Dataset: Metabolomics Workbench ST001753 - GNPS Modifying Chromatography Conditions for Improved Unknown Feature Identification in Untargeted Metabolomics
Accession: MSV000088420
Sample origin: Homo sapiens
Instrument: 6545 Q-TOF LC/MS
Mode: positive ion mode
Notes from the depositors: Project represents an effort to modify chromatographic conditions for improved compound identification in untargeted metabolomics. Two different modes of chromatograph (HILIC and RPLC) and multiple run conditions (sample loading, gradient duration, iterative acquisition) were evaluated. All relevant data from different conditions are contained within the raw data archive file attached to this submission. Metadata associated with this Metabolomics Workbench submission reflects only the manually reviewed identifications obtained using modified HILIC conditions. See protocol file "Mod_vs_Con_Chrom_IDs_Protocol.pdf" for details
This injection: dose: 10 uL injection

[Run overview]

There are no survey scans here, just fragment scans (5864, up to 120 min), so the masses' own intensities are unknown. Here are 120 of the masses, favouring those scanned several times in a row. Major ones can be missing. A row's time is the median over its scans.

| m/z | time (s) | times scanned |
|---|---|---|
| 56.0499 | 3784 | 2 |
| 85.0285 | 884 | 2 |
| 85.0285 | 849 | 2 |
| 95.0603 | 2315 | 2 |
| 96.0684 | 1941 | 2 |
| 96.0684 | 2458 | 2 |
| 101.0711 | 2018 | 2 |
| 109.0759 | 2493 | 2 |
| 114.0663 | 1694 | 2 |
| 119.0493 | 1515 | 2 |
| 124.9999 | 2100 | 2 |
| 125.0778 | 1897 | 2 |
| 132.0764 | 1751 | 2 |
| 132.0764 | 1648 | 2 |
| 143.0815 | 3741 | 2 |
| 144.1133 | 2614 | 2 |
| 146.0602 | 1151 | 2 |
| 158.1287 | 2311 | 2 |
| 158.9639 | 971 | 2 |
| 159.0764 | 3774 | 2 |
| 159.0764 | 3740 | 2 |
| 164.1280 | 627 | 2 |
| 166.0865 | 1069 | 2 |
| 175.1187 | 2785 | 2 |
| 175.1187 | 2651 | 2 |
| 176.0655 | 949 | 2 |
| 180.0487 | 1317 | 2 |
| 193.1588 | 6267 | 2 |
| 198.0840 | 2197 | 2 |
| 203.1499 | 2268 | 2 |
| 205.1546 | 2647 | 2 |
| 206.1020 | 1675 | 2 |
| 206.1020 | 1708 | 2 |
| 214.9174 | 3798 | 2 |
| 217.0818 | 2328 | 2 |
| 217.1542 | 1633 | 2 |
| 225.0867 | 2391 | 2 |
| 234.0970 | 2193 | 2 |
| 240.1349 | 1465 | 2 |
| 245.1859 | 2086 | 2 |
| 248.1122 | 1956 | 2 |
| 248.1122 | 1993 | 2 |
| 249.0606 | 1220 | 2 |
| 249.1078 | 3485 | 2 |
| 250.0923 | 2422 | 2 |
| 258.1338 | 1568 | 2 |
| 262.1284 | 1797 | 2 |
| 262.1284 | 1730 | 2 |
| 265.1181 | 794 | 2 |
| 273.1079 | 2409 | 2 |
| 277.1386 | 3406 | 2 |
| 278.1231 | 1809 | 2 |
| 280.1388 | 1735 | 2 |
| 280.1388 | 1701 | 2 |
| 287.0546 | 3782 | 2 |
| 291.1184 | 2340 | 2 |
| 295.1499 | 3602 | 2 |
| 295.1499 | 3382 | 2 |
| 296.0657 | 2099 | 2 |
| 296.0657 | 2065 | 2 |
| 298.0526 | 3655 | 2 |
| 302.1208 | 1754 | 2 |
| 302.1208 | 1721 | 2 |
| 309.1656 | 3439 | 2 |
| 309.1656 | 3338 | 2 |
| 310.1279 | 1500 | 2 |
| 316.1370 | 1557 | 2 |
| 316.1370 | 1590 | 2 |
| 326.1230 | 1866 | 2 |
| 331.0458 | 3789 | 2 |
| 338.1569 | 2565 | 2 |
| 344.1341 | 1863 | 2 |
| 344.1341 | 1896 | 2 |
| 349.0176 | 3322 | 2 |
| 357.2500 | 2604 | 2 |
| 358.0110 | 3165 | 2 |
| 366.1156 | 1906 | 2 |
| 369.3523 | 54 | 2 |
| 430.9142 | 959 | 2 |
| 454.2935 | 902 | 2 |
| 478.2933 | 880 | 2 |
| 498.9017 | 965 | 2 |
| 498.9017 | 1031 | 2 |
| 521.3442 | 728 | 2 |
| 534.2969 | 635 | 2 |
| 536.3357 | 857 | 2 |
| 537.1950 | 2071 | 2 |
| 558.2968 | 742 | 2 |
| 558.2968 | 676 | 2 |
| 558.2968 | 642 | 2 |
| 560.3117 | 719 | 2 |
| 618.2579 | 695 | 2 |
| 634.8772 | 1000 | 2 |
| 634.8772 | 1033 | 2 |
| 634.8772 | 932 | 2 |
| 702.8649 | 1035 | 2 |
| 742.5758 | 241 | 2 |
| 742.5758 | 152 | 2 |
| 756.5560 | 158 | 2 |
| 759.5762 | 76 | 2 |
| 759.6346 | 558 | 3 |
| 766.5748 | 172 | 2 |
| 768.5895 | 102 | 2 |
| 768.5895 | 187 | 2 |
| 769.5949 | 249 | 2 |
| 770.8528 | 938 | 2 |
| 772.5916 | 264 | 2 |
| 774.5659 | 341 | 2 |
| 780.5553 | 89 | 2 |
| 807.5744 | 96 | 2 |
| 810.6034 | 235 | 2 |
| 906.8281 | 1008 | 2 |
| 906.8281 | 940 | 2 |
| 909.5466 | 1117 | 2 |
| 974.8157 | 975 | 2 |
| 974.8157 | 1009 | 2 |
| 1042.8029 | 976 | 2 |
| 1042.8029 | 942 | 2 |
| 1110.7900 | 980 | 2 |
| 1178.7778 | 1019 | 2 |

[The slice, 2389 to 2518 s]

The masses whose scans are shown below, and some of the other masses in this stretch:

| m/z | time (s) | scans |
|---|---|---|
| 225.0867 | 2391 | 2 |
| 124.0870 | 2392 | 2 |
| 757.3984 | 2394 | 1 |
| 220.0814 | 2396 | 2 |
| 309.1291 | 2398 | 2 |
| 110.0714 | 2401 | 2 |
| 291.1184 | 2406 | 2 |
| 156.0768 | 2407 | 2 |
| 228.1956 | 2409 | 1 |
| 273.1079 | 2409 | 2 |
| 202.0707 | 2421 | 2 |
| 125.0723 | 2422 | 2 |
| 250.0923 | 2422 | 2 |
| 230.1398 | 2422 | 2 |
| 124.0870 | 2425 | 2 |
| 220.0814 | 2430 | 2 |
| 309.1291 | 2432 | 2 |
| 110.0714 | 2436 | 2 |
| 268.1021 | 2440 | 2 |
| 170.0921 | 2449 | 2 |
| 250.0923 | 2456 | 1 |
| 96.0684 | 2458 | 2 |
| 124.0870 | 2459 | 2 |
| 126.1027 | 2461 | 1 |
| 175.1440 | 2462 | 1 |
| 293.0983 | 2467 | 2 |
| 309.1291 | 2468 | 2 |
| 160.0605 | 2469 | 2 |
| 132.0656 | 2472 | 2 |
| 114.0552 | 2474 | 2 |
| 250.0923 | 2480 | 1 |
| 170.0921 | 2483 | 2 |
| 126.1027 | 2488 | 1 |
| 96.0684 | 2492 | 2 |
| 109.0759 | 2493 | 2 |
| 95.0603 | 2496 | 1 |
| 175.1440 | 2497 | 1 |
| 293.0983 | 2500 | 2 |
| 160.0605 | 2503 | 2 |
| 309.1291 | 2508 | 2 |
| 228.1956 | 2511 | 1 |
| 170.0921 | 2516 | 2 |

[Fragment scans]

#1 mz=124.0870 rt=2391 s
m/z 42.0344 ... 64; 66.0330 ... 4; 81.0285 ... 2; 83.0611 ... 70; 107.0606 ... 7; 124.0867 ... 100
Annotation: Composition C6H10N3+; not identified further. Estimated probability 1.00.
Peak formulas, by exact mass:
- 42.0344 C2H4N+ loss of C4H6N2
- 66.0330 C4H4N+ loss of C2H6N2
- 83.0611 C4H7N2+ loss of C2H3N
- 107.0606 C6H7N2+ loss of NH3
- 124.0867 precursor

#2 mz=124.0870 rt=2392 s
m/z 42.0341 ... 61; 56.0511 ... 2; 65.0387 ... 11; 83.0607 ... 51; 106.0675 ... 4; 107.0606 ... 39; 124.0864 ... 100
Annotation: Composition C6H10N3+; not identified further. Estimated probability 1.00.
Peak formulas, by exact mass:
- 42.0341 C2H4N+ loss of C4H6N2
- 65.0387 C5H5+ loss of CH5N3
- 83.0607 C4H7N2+ loss of C2H3N
- 107.0606 C6H7N2+ loss of NH3
- 124.0864 precursor

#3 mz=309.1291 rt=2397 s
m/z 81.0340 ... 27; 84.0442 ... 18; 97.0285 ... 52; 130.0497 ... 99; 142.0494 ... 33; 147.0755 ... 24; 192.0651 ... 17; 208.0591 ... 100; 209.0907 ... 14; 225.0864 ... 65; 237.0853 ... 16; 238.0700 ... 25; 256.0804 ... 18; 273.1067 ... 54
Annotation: Ion C11H21N2O8+, likely [M+H]+ of C11H20N2O8; structure open. Estimated probability 0.99.
Structure candidates for C11H20N2O8 [M+H]+, most likely first:
- NC(=O)CCC(NCC(=O)C(O)C(O)C(O)CO)C(=O)O: 0.45
- NC(=O)CCC(NC(C=O)C(O)C(O)C(O)CO)C(=O)O (in silico): 0.03
- none of these: 0.52
Peak formulas, by exact mass:
- 81.0340 C5H5O+
- 84.0442 C4H6NO+
- 97.0285 C5H5O2+
- 130.0497 C5H8NO3+
- 142.0494 C6H8NO3+
- 147.0755 C5H11N2O3+
- 192.0651 C10H10NO3+
- 208.0591 C10H10NO4+
- 209.0907 C10H13N2O3+
- 225.0864 C10H13N2O4+
- 238.0700 C11H12NO5+
- 256.0804 C11H14NO6+ loss of 2 H2O + NH3
- 273.1067 C11H17N2O6+ loss of 2 H2O

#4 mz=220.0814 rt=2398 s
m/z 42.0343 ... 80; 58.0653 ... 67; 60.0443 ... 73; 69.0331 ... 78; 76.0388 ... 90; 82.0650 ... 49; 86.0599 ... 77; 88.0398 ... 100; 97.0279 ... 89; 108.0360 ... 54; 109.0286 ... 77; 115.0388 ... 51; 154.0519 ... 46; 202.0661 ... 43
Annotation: Composition C8H14NO6+; not identified further. Estimated probability 0.98.
Structure candidates for C8H15NO7 [M+H-H2O]+, most likely first:
- N-(1-deoxy-fructopyranos-1-yl)glycine betaine, O=C(O)CNCC1(O)OCC(O)C(O)C1O: 0.05
- Fructosyl-glycine, O=C(O)CNCC(=O)C(O)C(O)C(O)CO: 0.04
- N-(1-Deoxy-1-fructosyl)glycine, O=C(O)CNCC1(O)OC(CO)C(O)C1O: 0.03
- none of these: 0.88
Peak formulas, by exact mass:
- 42.0343 C2H4N+
- 58.0653 C3H8N+
- 60.0443 C2H6NO+
- 69.0331 C4H5O+
- 76.0388 C2H6NO2+
- 82.0650 C5H8N+
- 86.0599 C4H8NO+
- 88.0398 C3H6NO2+
- 97.0279 C5H5O2+
- 109.0286 C6H5O2+
- 115.0388 C5H7O3+

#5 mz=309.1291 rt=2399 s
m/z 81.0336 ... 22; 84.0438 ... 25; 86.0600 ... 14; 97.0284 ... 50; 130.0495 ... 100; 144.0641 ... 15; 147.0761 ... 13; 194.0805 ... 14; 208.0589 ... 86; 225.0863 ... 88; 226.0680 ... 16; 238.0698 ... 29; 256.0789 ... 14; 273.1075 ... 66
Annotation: Ion C11H21N2O8+, likely [M+H]+ of C11H20N2O8; structure open. Estimated probability 0.99.
Structure candidates for C11H20N2O8 [M+H]+, most likely first:
- NC(=O)CCC(NCC(=O)C(O)C(O)C(O)CO)C(=O)O: 0.45
- NC(=O)CCC(NC(C=O)C(O)C(O)C(O)CO)C(=O)O (in silico): 0.03
- none of these: 0.52
Peak formulas, by exact mass:
- 81.0336 C5H5O+
- 84.0438 C4H6NO+
- 86.0600 C4H8NO+
- 97.0284 C5H5O2+
- 130.0495 C5H8NO3+
- 147.0761 C5H11N2O3+
- 194.0805 C10H12NO3+
- 225.0863 C10H13N2O4+
- 238.0698 C11H12NO5+
- 273.1075 C11H17N2O6+ loss of 2 H2O

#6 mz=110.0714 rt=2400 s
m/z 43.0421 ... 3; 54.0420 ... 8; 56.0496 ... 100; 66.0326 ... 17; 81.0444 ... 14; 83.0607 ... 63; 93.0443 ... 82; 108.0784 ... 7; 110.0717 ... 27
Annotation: Composition C5H8N3+; not identified further. Possibly formed in the source. Estimated probability 1.00.
Peak formulas, by exact mass:
- 56.0496 C3H6N+ loss of C2H2N2
- 81.0444 C4H5N2+ loss of CH3N
- 83.0607 C4H7N2+ loss of HCN
- 93.0443 C5H5N2+ loss of NH3
- 110.0717 precursor

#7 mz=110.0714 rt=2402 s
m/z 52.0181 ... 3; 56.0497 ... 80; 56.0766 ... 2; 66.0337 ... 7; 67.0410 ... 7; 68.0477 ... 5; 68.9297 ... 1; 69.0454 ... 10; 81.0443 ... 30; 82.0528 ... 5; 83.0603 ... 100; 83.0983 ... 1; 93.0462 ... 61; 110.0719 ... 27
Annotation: Composition C5H8N3+; not identified further. Possibly formed in the source. Estimated probability 1.00.
Peak formulas, by exact mass:
- 56.0497 C3H6N+ loss of C2H2N2
- 66.0337 C4H4N+ loss of CH4N2
- 69.0454 C3H5N2+ loss of C2H3N
- 81.0443 C4H5N2+ loss of CH3N
- 83.0603 C4H7N2+ loss of HCN
- 110.0719 precursor

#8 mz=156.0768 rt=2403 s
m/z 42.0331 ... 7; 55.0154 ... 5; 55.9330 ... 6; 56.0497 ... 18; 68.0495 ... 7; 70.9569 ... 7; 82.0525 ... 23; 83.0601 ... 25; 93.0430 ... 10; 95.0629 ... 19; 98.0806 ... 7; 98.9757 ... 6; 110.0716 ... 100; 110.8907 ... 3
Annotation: histidine, C6H9N3O2, [M+H]+, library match (level 2). SMILES NC(Cc1cnc[nH]1)C(=O)O.
Peak formulas, by exact mass:
- 56.0497 C3H6N+
- 68.0495 C4H6N+ loss of C2H4N2O2
- 83.0601 C4H7N2+ from *Cc1cnc[nH]1
- 110.0716 C5H8N3+ histidine immonium

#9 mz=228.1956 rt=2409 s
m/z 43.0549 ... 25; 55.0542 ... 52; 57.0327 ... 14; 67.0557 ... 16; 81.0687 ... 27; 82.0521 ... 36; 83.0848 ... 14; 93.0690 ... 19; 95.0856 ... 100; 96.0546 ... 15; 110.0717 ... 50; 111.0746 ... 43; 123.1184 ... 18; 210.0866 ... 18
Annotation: Composition C13H26NO2+; not identified further. Estimated probability 0.95.
Structure candidates for C13H22O2 [M+NH4]+, most likely first:
- Neryl propionate, CCC(=O)OCC=C(C)CCC=C(C)C: 0.18
- none of these: 0.82
Peak formulas, by exact mass:
- 43.0549 C3H7+
- 55.0542 C4H7+
- 57.0327 C3H5O+
- 83.0848 C6H11+
- 93.0690 C7H9+
- 95.0856 C7H11+

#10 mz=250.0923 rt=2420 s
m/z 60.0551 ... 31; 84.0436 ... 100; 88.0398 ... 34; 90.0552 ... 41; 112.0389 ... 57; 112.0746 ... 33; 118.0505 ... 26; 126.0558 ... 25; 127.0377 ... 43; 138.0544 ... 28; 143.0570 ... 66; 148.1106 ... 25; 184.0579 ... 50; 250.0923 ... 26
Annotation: Composition C9H16NO7+; not identified further. Estimated probability 0.94.
Structure candidates, most likely first:
- Neuraminic acid, NC1C(O)CC(O)(C(=O)O)OC1C(O)C(O)CO as [M+H-H2O]+: 0.25
- 5-acetamido-3,4-dihydroxy-6-methoxyoxane-2-carboxylic acid, COC1OC(C(=O)O)C(O)C(O)C1NC(C)=O as [M+H]+: 0.07
- none of these: 0.68
Peak formulas, by exact mass:
- 84.0436 C4H6NO+
- 88.0398 C3H6NO2+
- 90.0552 C3H8NO2+
- 112.0389 C5H6NO2+
- 112.0746 C6H10NO+
- 118.0505 C4H8NO3+
- 138.0544 C7H8NO2+
- 250.0923 precursor

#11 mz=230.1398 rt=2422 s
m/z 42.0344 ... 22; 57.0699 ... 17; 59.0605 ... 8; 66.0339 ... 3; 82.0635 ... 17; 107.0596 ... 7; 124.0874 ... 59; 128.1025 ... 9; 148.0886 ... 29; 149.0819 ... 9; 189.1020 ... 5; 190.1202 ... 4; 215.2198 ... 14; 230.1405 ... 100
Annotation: Composition C12H16N5+; not identified further. Estimated probability 0.94.
Peak formulas, by exact mass:
- 42.0344 C2H4N+
- 57.0699 C4H9+
- 59.0605 C2H7N2+
- 66.0339 C4H4N+
- 107.0596 C6H7N2+
- 124.0874 C6H10N3+
- 149.0819 C7H9N4+ loss of C5H7N
- 230.1405 precursor

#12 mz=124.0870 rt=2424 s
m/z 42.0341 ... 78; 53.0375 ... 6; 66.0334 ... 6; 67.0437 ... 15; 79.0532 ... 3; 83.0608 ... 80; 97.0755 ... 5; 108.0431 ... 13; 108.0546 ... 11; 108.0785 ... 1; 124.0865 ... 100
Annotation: Composition C6H10N3+; not identified further. Possibly formed in the source. Estimated probability 1.00.
Peak formulas, by exact mass:
- 42.0341 C2H4N+ loss of C4H6N2
- 66.0334 C4H4N+ loss of C2H6N2
- 83.0608 C4H7N2+ loss of C2H3N
- 97.0755 C5H9N2+ loss of HCN
- 108.0546 C5H6N3+ loss of CH4
- 124.0865 precursor

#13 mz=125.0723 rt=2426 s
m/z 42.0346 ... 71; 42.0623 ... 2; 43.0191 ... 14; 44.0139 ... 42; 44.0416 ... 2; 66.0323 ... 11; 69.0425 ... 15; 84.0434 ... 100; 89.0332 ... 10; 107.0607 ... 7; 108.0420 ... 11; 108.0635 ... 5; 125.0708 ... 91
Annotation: Composition C6H9N2O+; not identified further. Estimated probability 0.91.
Peak formulas, by exact mass:
- 42.0346 C2H4N+ loss of C4H5NO
- 44.0139 CH2NO+ loss of C5H7N
- 84.0434 C4H6NO+ loss of C2H3N
- 107.0607 C6H7N2+ loss of H2O
- 125.0708 precursor

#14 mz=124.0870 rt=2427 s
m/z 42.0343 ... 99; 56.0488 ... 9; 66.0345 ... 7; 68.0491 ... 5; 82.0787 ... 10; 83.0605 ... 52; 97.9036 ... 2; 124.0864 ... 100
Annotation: Composition C6H10N3+; not identified further. Estimated probability 0.98.
Peak formulas, by exact mass:
- 42.0343 C2H4N+ loss of C4H6N2
- 56.0488 C3H6N+ loss of C3H4N2
- 66.0345 C4H4N+ loss of C2H6N2
- 68.0491 C4H6N+ loss of C2H4N2
- 83.0605 C4H7N2+ loss of C2H3N
- 124.0864 precursor

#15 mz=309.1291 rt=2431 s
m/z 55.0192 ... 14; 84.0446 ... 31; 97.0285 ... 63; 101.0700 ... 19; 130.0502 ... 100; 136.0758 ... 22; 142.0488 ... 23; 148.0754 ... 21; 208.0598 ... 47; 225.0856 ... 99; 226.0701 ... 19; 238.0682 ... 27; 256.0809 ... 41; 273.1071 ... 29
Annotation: Ion C11H21N2O8+, likely [M+H]+ of C11H20N2O8; structure open. Estimated probability 0.92.
Structure candidates for C11H20N2O8 [M+H]+, most likely first:
- NC(=O)CCC(NCC(=O)C(O)C(O)C(O)CO)C(=O)O: 0.45
- NC(=O)CCC(NC(C=O)C(O)C(O)C(O)CO)C(=O)O (in silico): 0.03
- none of these: 0.52
Peak formulas, by exact mass:
- 84.0446 C4H6NO+
- 97.0285 C5H5O2+
- 101.0700 C4H9N2O+
- 130.0502 C5H8NO3+
- 136.0758 C8H10NO+
- 142.0488 C6H8NO3+
- 148.0754 C9H10NO+
- 208.0598 C10H10NO4+
- 225.0856 C10H13N2O4+
- 226.0701 C10H12NO5+
- 256.0809 C11H14NO6+ loss of 2 H2O + NH3
- 273.1071 C11H17N2O6+ loss of 2 H2O

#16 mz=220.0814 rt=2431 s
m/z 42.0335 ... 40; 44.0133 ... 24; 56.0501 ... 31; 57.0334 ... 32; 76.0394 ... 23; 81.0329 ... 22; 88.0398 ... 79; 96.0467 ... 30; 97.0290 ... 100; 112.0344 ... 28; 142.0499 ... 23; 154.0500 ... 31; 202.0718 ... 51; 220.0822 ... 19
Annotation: Composition C8H14NO6+; not identified further. Estimated probability 1.00.
Structure candidates for C8H13NO6 [M+H]+, most likely first:
- CC(=O)NC1C(=O)OC(CO)C(O)C1O: 0.40
- none of these: 0.60
Peak formulas, by exact mass:
- 42.0335 C2H4N+
- 44.0133 CH2NO+
- 56.0501 C3H6N+
- 57.0334 C3H5O+
- 76.0394 C2H6NO2+
- 81.0329 C5H5O+
- 88.0398 C3H6NO2+
- 97.0290 C5H5O2+
- 142.0499 C6H8NO3+ loss of C2H6O3
- 154.0500 C7H8NO3+
- 202.0718 C8H12NO5+ loss of H2O
- 220.0822 precursor

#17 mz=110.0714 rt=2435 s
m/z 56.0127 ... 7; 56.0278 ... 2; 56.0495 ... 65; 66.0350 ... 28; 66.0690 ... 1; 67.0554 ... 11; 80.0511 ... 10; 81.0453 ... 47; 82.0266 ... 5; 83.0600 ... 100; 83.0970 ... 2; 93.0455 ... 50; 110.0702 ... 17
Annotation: Ion C5H8N3+, likely [M+H]+ of C5H7N3; structure open. Estimated probability 0.87.
Structure candidates for C5H7N3 [M+H]+, most likely first:
- 2-(1H-imidazol-5-yl)ethenamine, NC=Cc1cnc[nH]1: 0.06
- 3,4-diaminopyridine, N=c1cc[nH]cc1N: 0.04
- none of these: 0.90
Peak formulas, by exact mass:
- 56.0495 C3H6N+ loss of C2H2N2
- 81.0453 C4H5N2+ loss of CH3N
- 83.0600 C4H7N2+ loss of HCN
- 93.0455 C5H5N2+ loss of NH3
- 110.0702 precursor

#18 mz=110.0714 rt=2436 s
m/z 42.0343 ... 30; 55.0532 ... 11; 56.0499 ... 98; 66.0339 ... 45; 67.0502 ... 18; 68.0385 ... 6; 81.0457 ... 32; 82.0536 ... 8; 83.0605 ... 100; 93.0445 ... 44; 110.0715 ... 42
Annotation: Ion C5H8N3+, likely [M+H]+ of C5H7N3; structure open. Estimated probability 0.86.
Structure candidates for C5H7N3 [M+H]+, most likely first:
- 2-(1H-imidazol-5-yl)ethenamine, NC=Cc1cnc[nH]1: 0.06
- 3,4-diaminopyridine, N=c1cc[nH]cc1N: 0.04
- none of these: 0.90
Peak formulas, by exact mass:
- 42.0343 C2H4N+ loss of C3H4N2
- 55.0532 C4H7+ loss of CHN3
- 56.0499 C3H6N+ loss of C2H2N2
- 66.0339 C4H4N+ loss of CH4N2
- 83.0605 C4H7N2+ loss of HCN
- 93.0445 C5H5N2+ loss of NH3
- 110.0715 precursor

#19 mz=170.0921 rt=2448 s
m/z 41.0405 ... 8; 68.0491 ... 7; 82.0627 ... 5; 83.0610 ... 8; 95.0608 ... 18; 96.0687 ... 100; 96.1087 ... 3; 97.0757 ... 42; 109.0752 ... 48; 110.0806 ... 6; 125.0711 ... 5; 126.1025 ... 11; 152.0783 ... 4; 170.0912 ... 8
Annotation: C7H11N3O2, seen as [M+H]+. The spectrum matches 3-methylhistidine, Cn1cncc1CC(N)C(=O)O (MSI level 2). Ambiguous: 1-Methyl-L-histidine (Cn1cnc(CC(N)C(=O)O)c1) fits too.
Peak formulas, by exact mass:
- 68.0491 C4H6N+
- 83.0610 C4H7N2+ loss of C3H5NO2
- 95.0608 C5H7N2+ loss of C2H5NO2
- 97.0757 C5H9N2+ loss of C2H3NO2
- 109.0752 C6H9N2+ loss of CH3NO2
- 125.0711 C6H9N2O+ loss of CH3NO
- 126.1025 C6H12N3+ loss of CO2
- 170.0912 precursor

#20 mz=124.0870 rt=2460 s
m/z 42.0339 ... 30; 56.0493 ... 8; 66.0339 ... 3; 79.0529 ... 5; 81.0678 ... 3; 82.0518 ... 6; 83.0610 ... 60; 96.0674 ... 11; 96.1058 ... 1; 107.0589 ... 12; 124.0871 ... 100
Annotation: Composition C6H10N3+; not identified further. Estimated probability 1.00.
Peak formulas, by exact mass:
- 42.0339 C2H4N+ loss of C4H6N2
- 56.0493 C3H6N+ loss of C3H4N2
- 66.0339 C4H4N+ loss of C2H6N2
- 83.0610 C4H7N2+ loss of C2H3N
- 124.0871 precursor

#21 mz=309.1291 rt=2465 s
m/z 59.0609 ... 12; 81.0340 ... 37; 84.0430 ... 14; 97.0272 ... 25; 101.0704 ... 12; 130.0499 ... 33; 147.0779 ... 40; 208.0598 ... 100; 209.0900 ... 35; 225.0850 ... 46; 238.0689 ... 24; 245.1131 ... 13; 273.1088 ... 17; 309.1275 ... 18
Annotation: Ion C11H21N2O8+, likely [M+H]+ of C11H20N2O8; structure open. Estimated probability 0.94. Likely class: Carboxylic acids and derivatives.
Structure candidates for C11H20N2O8 [M+H]+, most likely first:
- NC(=O)CCC(NCC(=O)C(O)C(O)C(O)CO)C(=O)O: 0.45
- NC(=O)CCC(NC(C=O)C(O)C(O)C(O)CO)C(=O)O (in silico): 0.03
- none of these: 0.52
Peak formulas, by exact mass:
- 59.0609 C2H7N2+
- 81.0340 C5H5O+
- 101.0704 C4H9N2O+
- 130.0499 C5H8NO3+
- 208.0598 C10H10NO4+
- 245.1131 C10H17N2O5+ loss of CH2O2 + H2O
- 273.1088 C11H17N2O6+ loss of 2 H2O
- 309.1275 precursor

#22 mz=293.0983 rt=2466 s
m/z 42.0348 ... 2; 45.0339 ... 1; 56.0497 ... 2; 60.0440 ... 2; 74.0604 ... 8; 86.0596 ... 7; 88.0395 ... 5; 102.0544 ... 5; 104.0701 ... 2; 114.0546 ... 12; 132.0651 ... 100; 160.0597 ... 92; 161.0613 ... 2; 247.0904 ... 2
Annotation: Level 2: EDTA | C10H16N2O8 | [M+H]+ | O=C(O)CN(CCN(CC(=O)O)CC(=O)O)CC(=O)O.
Peak formulas, by exact mass:
- 56.0497 C3H6N+
- 60.0440 C2H6NO+
- 74.0604 C3H8NO+
- 86.0596 C4H8NO+
- 88.0395 C3H6NO2+
- 102.0544 C4H8NO2+
- 104.0701 C4H10NO2+
- 114.0546 C5H8NO2+
- 132.0651 C5H10NO3+
- 160.0597 C6H10NO4+ from *CCN(CC(=O)O)CC(=O)O

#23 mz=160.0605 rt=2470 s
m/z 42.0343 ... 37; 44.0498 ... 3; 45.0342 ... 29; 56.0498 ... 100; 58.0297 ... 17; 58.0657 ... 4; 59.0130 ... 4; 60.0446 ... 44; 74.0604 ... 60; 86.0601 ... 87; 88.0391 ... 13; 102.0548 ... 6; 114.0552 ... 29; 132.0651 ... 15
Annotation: Composition C6H10NO4+; not identified further. Estimated probability 0.99. Likely class: Carboxylic acids and derivatives.
Peak formulas, by exact mass:
- 42.0343 C2H4N+
- 45.0342 C2H5O+
- 56.0498 C3H6N+
- 58.0297 C2H4NO+
- 59.0130 C2H3O2+
- 60.0446 C2H6NO+
- 74.0604 C3H8NO+ loss of C3H2O3
- 86.0601 C4H8NO+ loss of C2H2O3
- 88.0391 C3H6NO2+ loss of C3H4O2
- 102.0548 C4H8NO2+ loss of C2H2O2
- 114.0552 C5H8NO2+ loss of CH2O2
- 132.0651 C5H10NO3+ loss of CO

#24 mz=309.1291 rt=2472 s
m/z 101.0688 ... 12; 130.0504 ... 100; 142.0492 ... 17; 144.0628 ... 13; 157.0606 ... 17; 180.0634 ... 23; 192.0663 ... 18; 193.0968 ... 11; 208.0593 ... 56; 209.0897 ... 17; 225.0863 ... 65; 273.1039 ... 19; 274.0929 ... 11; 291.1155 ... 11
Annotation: Ion C11H21N2O8+, likely [M+H]+ of C11H20N2O8; structure open. Estimated probability 0.95.
Structure candidates for C11H20N2O8 [M+H]+, most likely first:
- NC(=O)CCC(NCC(=O)C(O)C(O)C(O)CO)C(=O)O: 0.45
- NC(=O)CCC(NC(C=O)C(O)C(O)C(O)CO)C(=O)O (in silico): 0.03
- none of these: 0.52
Peak formulas, by exact mass:
- 130.0504 C5H8NO3+
- 142.0492 C6H8NO3+
- 157.0606 C6H9N2O3+
- 192.0663 C10H10NO3+
- 193.0968 C10H13N2O2+
- 208.0593 C10H10NO4+
- 225.0863 C10H13N2O4+
- 274.0929 C11H16NO7+ loss of H2O + NH3

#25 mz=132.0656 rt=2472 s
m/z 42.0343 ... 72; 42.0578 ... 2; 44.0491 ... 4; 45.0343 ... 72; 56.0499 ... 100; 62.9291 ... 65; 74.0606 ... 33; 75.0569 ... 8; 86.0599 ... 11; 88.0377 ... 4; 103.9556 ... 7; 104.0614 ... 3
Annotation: Composition C5H10NO3+; not identified further. Estimated probability 0.95.
Peak formulas, by exact mass:
- 42.0343 C2H4N+ loss of C3H6O3
- 45.0343 C2H5O+ loss of C3H5NO2
- 56.0499 C3H6N+ loss of C2H4O3
- 74.0606 C3H8NO+ loss of C2H2O2
- 86.0599 C4H8NO+ loss of CH2O2

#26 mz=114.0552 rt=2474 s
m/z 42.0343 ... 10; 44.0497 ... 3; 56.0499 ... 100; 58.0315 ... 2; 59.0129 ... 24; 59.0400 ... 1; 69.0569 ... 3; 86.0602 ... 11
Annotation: Ion C5H8NO2+, likely [M+H]+ of C5H7NO2; structure open. Estimated probability 0.86.
Structure candidates for C5H7NO2 [M+H]+, most likely first:
- N-Methylsuccinimide, CN1C(=O)CCC1=O: 0.09
- 2-ethylidene-1,3-oxazolidin-4-one, CC=C1NC(=O)CO1: 0.03
- none of these: 0.88
Peak formulas, by exact mass:
- 42.0343 C2H4N+ loss of C3H4O2
- 56.0499 C3H6N+ loss of C2H2O2
- 59.0129 C2H3O2+ loss of C3H5N
- 86.0602 C4H8NO+ loss of CO

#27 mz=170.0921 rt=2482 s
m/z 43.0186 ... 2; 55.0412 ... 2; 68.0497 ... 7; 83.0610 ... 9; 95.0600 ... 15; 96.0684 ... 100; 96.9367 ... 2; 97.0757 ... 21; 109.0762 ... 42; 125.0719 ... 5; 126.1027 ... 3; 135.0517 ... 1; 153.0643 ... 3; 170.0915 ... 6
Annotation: [M+H]+, C7H11N3O2, Cn1cncc1CC(N)C(=O)O, 3-methylhistidine [level 2].
Peak formulas, by exact mass:
- 68.0497 C4H6N+
- 83.0610 C4H7N2+ from *c1cncn1C
- 95.0600 C5H7N2+ from *Cc1cncn1C
- 97.0757 C5H9N2+ from *Cc1cncn1C
- 109.0762 C6H9N2+ loss of CH3NO2
- 126.1027 C6H12N3+ loss of CO2
- 170.0915 precursor

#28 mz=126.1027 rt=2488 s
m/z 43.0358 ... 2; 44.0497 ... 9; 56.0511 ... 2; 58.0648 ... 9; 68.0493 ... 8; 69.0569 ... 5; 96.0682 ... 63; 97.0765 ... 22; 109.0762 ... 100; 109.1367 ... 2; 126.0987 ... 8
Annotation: [M+H]+ of C6H11N3; best candidate, uncertain: 3-methylhistamine, Cn1cncc1CCN. Estimated probability 0.55.
Structure candidates for C6H11N3 [M+H]+, most likely first:
- 3-methylhistamine, Cn1cncc1CCN: 0.55
- 1-Methylhistamine, Cn1cnc(CCN)c1: 0.05
- none of these: 0.40
Peak formulas, by exact mass:
- 44.0497 C2H6N+ loss of C4H6N2
- 58.0648 C3H8N+ loss of C3H4N2
- 68.0493 C4H6N+ loss of C2H6N2
- 97.0765 C5H9N2+ loss of CH3N
- 109.0762 C6H9N2+ loss of NH3

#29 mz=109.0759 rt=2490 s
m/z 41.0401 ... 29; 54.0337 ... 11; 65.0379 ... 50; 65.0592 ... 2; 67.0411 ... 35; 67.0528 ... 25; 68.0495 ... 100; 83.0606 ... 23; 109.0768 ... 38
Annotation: Comes out with scan 28, and together they fit one molecule, C6H11N3, as [M+H]+ there and [M+H-NH3]+ here. That would make the ion C6H9N2+.
Peak formulas, by exact mass:
- 54.0337 C3H4N+ loss of C3H5N
- 65.0379 C5H5+ loss of CH4N2
- 68.0495 C4H6N+ loss of C2H3N
- 83.0606 C4H7N2+ loss of C2H2
- 109.0768 precursor

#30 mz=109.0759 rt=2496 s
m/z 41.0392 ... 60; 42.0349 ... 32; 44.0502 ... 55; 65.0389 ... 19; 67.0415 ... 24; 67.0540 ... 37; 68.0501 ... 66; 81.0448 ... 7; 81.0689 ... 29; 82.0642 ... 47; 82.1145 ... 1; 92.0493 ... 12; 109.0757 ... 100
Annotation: Comes out with scan 28, and together they fit one molecule, C6H11N3, as [M+H]+ there and [M+H-NH3]+ here. So this ion is probably C6H9N2+.
Peak formulas, by exact mass:
- 41.0392 C3H5+ loss of C3H4N2
- 44.0502 C2H6N+ loss of C4H3N
- 65.0389 C5H5+ loss of CH4N2
- 67.0540 C5H7+ loss of CH2N2
- 68.0501 C4H6N+ loss of C2H3N
- 81.0448 C4H5N2+ loss of C2H4
- 82.0642 C5H8N+ loss of HCN
- 92.0493 C6H6N+ loss of NH3
- 109.0757 precursor

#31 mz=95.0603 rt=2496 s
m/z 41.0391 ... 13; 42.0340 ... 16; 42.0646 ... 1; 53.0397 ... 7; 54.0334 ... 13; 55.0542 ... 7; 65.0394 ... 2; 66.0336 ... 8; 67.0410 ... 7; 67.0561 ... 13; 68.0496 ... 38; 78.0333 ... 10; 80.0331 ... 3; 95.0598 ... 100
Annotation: Composition C5H7N2+; not identified further. Estimated probability 1.00.
Peak formulas, by exact mass:
- 41.0391 C3H5+ loss of C2H2N2
- 42.0340 C2H4N+ loss of C3H3N
- 54.0334 C3H4N+ loss of C2H3N
- 55.0542 C4H7+ loss of CN2
- 66.0336 C4H4N+ loss of CH3N
- 68.0496 C4H6N+ loss of HCN
- 78.0333 C5H4N+ loss of NH3
- 95.0598 precursor

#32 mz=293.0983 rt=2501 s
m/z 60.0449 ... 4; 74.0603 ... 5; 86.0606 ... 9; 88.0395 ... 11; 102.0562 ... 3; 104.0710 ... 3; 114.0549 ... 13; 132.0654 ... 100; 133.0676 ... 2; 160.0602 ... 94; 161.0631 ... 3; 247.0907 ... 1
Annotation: Neutral formula C10H16N2O8 ([M+H]+); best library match EDTA, SMILES N(CCN(CC(=O)O)CC(=O)O)(CC(=O)O)CC(=O)O.
Peak formulas, by exact mass:
- 60.0449 C2H6NO+
- 74.0603 C3H8NO+
- 86.0606 C4H8NO+
- 88.0395 C3H6NO2+
- 104.0710 C4H10NO2+
- 114.0549 C5H8NO2+
- 132.0654 C5H10NO3+
- 160.0602 C6H10NO4+ from *CCN(CC(=O)O)CC(=O)O

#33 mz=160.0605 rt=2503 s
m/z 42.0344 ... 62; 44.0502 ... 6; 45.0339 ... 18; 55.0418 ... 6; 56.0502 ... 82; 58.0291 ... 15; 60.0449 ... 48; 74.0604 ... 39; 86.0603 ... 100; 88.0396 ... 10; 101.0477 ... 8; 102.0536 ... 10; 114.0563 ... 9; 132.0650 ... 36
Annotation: Composition C6H10NO4+; not identified further. Estimated probability 0.99.
Peak formulas, by exact mass:
- 42.0344 C2H4N+
- 44.0502 C2H6N+
- 45.0339 C2H5O+
- 56.0502 C3H6N+
- 58.0291 C2H4NO+
- 60.0449 C2H6NO+
- 74.0604 C3H8NO+ loss of C3H2O3
- 86.0603 C4H8NO+ loss of C2H2O3
- 88.0396 C3H6NO2+ loss of C3H4O2
- 132.0650 C5H10NO3+ loss of CO

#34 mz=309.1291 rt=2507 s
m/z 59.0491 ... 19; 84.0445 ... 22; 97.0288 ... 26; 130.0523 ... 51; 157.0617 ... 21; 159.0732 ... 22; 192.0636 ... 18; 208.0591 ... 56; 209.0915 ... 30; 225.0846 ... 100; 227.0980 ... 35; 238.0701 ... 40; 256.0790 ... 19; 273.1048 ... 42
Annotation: Ion C11H21N2O8+, likely [M+H]+ of C11H20N2O8; structure open. Estimated probability 0.95.
Structure candidates for C11H20N2O8 [M+H]+, most likely first:
- NC(=O)CCC(NCC(=O)C(O)C(O)C(O)CO)C(=O)O: 0.45
- NC(=O)CCC(NC(C=O)C(O)C(O)C(O)CO)C(=O)O (in silico): 0.03
- none of these: 0.52
Peak formulas, by exact mass:
- 59.0491 C3H7O+
- 84.0445 C4H6NO+
- 97.0288 C5H5O2+
- 130.0523 C8H6N2+•
- 208.0591 C10H10NO4+
- 209.0915 C10H13N2O3+
- 238.0701 C11H12NO5+

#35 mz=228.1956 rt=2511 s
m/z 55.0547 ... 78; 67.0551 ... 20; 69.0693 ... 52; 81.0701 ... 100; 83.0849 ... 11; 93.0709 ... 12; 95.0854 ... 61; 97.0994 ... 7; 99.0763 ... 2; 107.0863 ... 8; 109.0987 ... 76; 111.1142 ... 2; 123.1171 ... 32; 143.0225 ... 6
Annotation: Composition C13H26NO2+; not identified further. Estimated probability 1.00.
Peak formulas, by exact mass:
- 55.0547 C4H7+
- 67.0551 C5H7+
- 69.0693 C5H9+
- 81.0701 C6H9+
- 83.0849 C6H11+
- 95.0854 C7H11+
- 107.0863 C8H11+
- 123.1171 C9H15+

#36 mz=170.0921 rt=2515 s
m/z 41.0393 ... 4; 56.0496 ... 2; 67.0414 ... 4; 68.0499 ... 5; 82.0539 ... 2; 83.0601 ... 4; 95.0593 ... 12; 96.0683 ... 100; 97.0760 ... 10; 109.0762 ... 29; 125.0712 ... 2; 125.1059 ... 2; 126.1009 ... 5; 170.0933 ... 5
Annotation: [M+H]+ of 3-methylhistidine (C7H11N3O2); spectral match. C(=O)(O)C(N)Cc1cncn1C.
Peak formulas, by exact mass:
- 68.0499 C4H6N+
- 83.0601 C4H7N2+ from *c1cncn1C
- 95.0593 C5H7N2+ from *Cc1cncn1C
- 97.0760 C5H9N2+ from *Cc1cncn1C
- 109.0762 C6H9N2+ loss of CH3NO2
- 125.0712 C6H9N2O+ loss of CH3NO
- 170.0933 precursor

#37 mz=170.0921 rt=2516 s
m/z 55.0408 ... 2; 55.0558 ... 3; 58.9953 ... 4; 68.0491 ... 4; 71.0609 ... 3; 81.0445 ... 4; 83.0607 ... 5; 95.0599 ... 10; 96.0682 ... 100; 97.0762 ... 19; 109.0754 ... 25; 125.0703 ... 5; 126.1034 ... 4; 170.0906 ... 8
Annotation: Putatively 3-methylhistidine (C7H11N3O2, [M+H]+): Cn1cncc1CC(N)C(=O)O.
Peak formulas, by exact mass:
- 68.0491 C4H6N+
- 83.0607 C4H7N2+ from *c1cncn1C
- 95.0599 C5H7N2+ from *Cc1cncn1C
- 97.0762 C5H9N2+ from *Cc1cncn1C
- 109.0754 C6H9N2+ loss of CH3NO2
- 125.0703 C6H9N2O+ loss of CH3NO
- 126.1034 C6H12N3+ loss of CO2
- 170.0906 precursor

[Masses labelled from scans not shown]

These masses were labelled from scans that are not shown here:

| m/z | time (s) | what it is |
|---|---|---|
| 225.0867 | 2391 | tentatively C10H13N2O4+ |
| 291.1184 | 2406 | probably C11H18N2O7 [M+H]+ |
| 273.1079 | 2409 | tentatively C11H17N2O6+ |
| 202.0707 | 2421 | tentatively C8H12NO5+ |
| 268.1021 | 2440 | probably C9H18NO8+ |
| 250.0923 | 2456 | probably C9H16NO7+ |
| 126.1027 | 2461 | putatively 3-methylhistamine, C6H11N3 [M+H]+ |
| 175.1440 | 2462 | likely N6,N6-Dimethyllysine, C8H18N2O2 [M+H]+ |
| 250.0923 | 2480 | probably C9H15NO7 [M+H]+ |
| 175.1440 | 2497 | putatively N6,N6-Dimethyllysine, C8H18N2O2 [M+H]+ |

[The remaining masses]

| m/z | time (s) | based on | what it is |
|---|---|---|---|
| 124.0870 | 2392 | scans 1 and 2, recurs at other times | C6H10N3+ (perhaps background, or a peak's tail) |
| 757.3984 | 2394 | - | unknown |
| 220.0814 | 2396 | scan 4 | C8H14NO6+ |
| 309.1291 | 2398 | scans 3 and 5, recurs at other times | probably C11H20N2O8 [M+H]+ (perhaps background, or a peak's tail) |
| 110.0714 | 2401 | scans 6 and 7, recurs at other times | C5H8N3+ (perhaps background, or a peak's tail) |
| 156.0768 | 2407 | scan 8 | putatively histidine, C6H9N3O2 [M+H]+ |
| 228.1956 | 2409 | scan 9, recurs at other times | C13H26NO2+ (perhaps background, or a peak's tail) |
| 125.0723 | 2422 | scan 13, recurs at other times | C6H9N2O+ (perhaps background, or a peak's tail) |
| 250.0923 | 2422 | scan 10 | C9H16NO7+ |
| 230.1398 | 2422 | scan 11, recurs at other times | C12H16N5+ (perhaps background, or a peak's tail) |
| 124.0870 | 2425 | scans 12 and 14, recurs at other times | C6H10N3+ (perhaps background, or a peak's tail) |
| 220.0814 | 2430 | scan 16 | C8H14NO6+ |
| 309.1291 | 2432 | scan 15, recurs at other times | probably C11H20N2O8 [M+H]+ (perhaps background, or a peak's tail) |
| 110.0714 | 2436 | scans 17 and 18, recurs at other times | probably C5H7N3 [M+H]+ (perhaps background, or a peak's tail) |
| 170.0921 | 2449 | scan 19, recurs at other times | putatively 3-methylhistidine or an isomer, C7H11N3O2 [M+H]+ (perhaps background, or a peak's tail) |
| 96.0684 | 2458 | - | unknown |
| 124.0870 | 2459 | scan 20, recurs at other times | C6H10N3+ (perhaps background, or a peak's tail) |
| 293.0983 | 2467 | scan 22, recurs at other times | putatively EDTA, C10H16N2O8 [M+H]+, usually a lab contaminant (perhaps background, or a peak's tail) |
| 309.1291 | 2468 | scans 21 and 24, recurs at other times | probably C11H20N2O8 [M+H]+ (perhaps background, or a peak's tail) |
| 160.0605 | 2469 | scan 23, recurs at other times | C6H10NO4+ (perhaps background, or a peak's tail) |
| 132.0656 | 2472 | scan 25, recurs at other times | C5H10NO3+ (perhaps background, or a peak's tail) |
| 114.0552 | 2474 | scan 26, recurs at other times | probably C5H7NO2 [M+H]+ (perhaps background, or a peak's tail) |
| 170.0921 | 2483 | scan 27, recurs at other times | putatively 3-methylhistidine, C7H11N3O2 [M+H]+ (perhaps background, or a peak's tail) |
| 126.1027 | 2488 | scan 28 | tentatively 3-methylhistamine, C6H11N3 [M+H]+ |
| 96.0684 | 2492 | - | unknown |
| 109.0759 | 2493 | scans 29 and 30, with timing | probably [M+H-NH3]+ of the molecule that gives 126.1027 (tentatively 3-methylhistamine) |
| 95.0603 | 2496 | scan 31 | C5H7N2+ |
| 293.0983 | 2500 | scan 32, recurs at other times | putatively EDTA, C10H16N2O8 [M+H]+, usually a lab contaminant (perhaps background, or a peak's tail) |
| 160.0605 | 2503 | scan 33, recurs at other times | C6H10NO4+ (perhaps background, or a peak's tail) |
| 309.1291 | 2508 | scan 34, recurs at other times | probably C11H20N2O8 [M+H]+ (perhaps background, or a peak's tail) |
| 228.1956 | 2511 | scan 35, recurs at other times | C13H26NO2+ (perhaps background, or a peak's tail) |
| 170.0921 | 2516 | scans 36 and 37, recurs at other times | putatively 3-methylhistidine, C7H11N3O2 [M+H]+ (perhaps background, or a peak's tail) |

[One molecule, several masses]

- At 2488 s, 2 masses probably come from one molecule, tentatively 3-methylhistamine (C6H11N3): 126.1027 [M+H]+ and 109.0759 [M+H-NH3]+.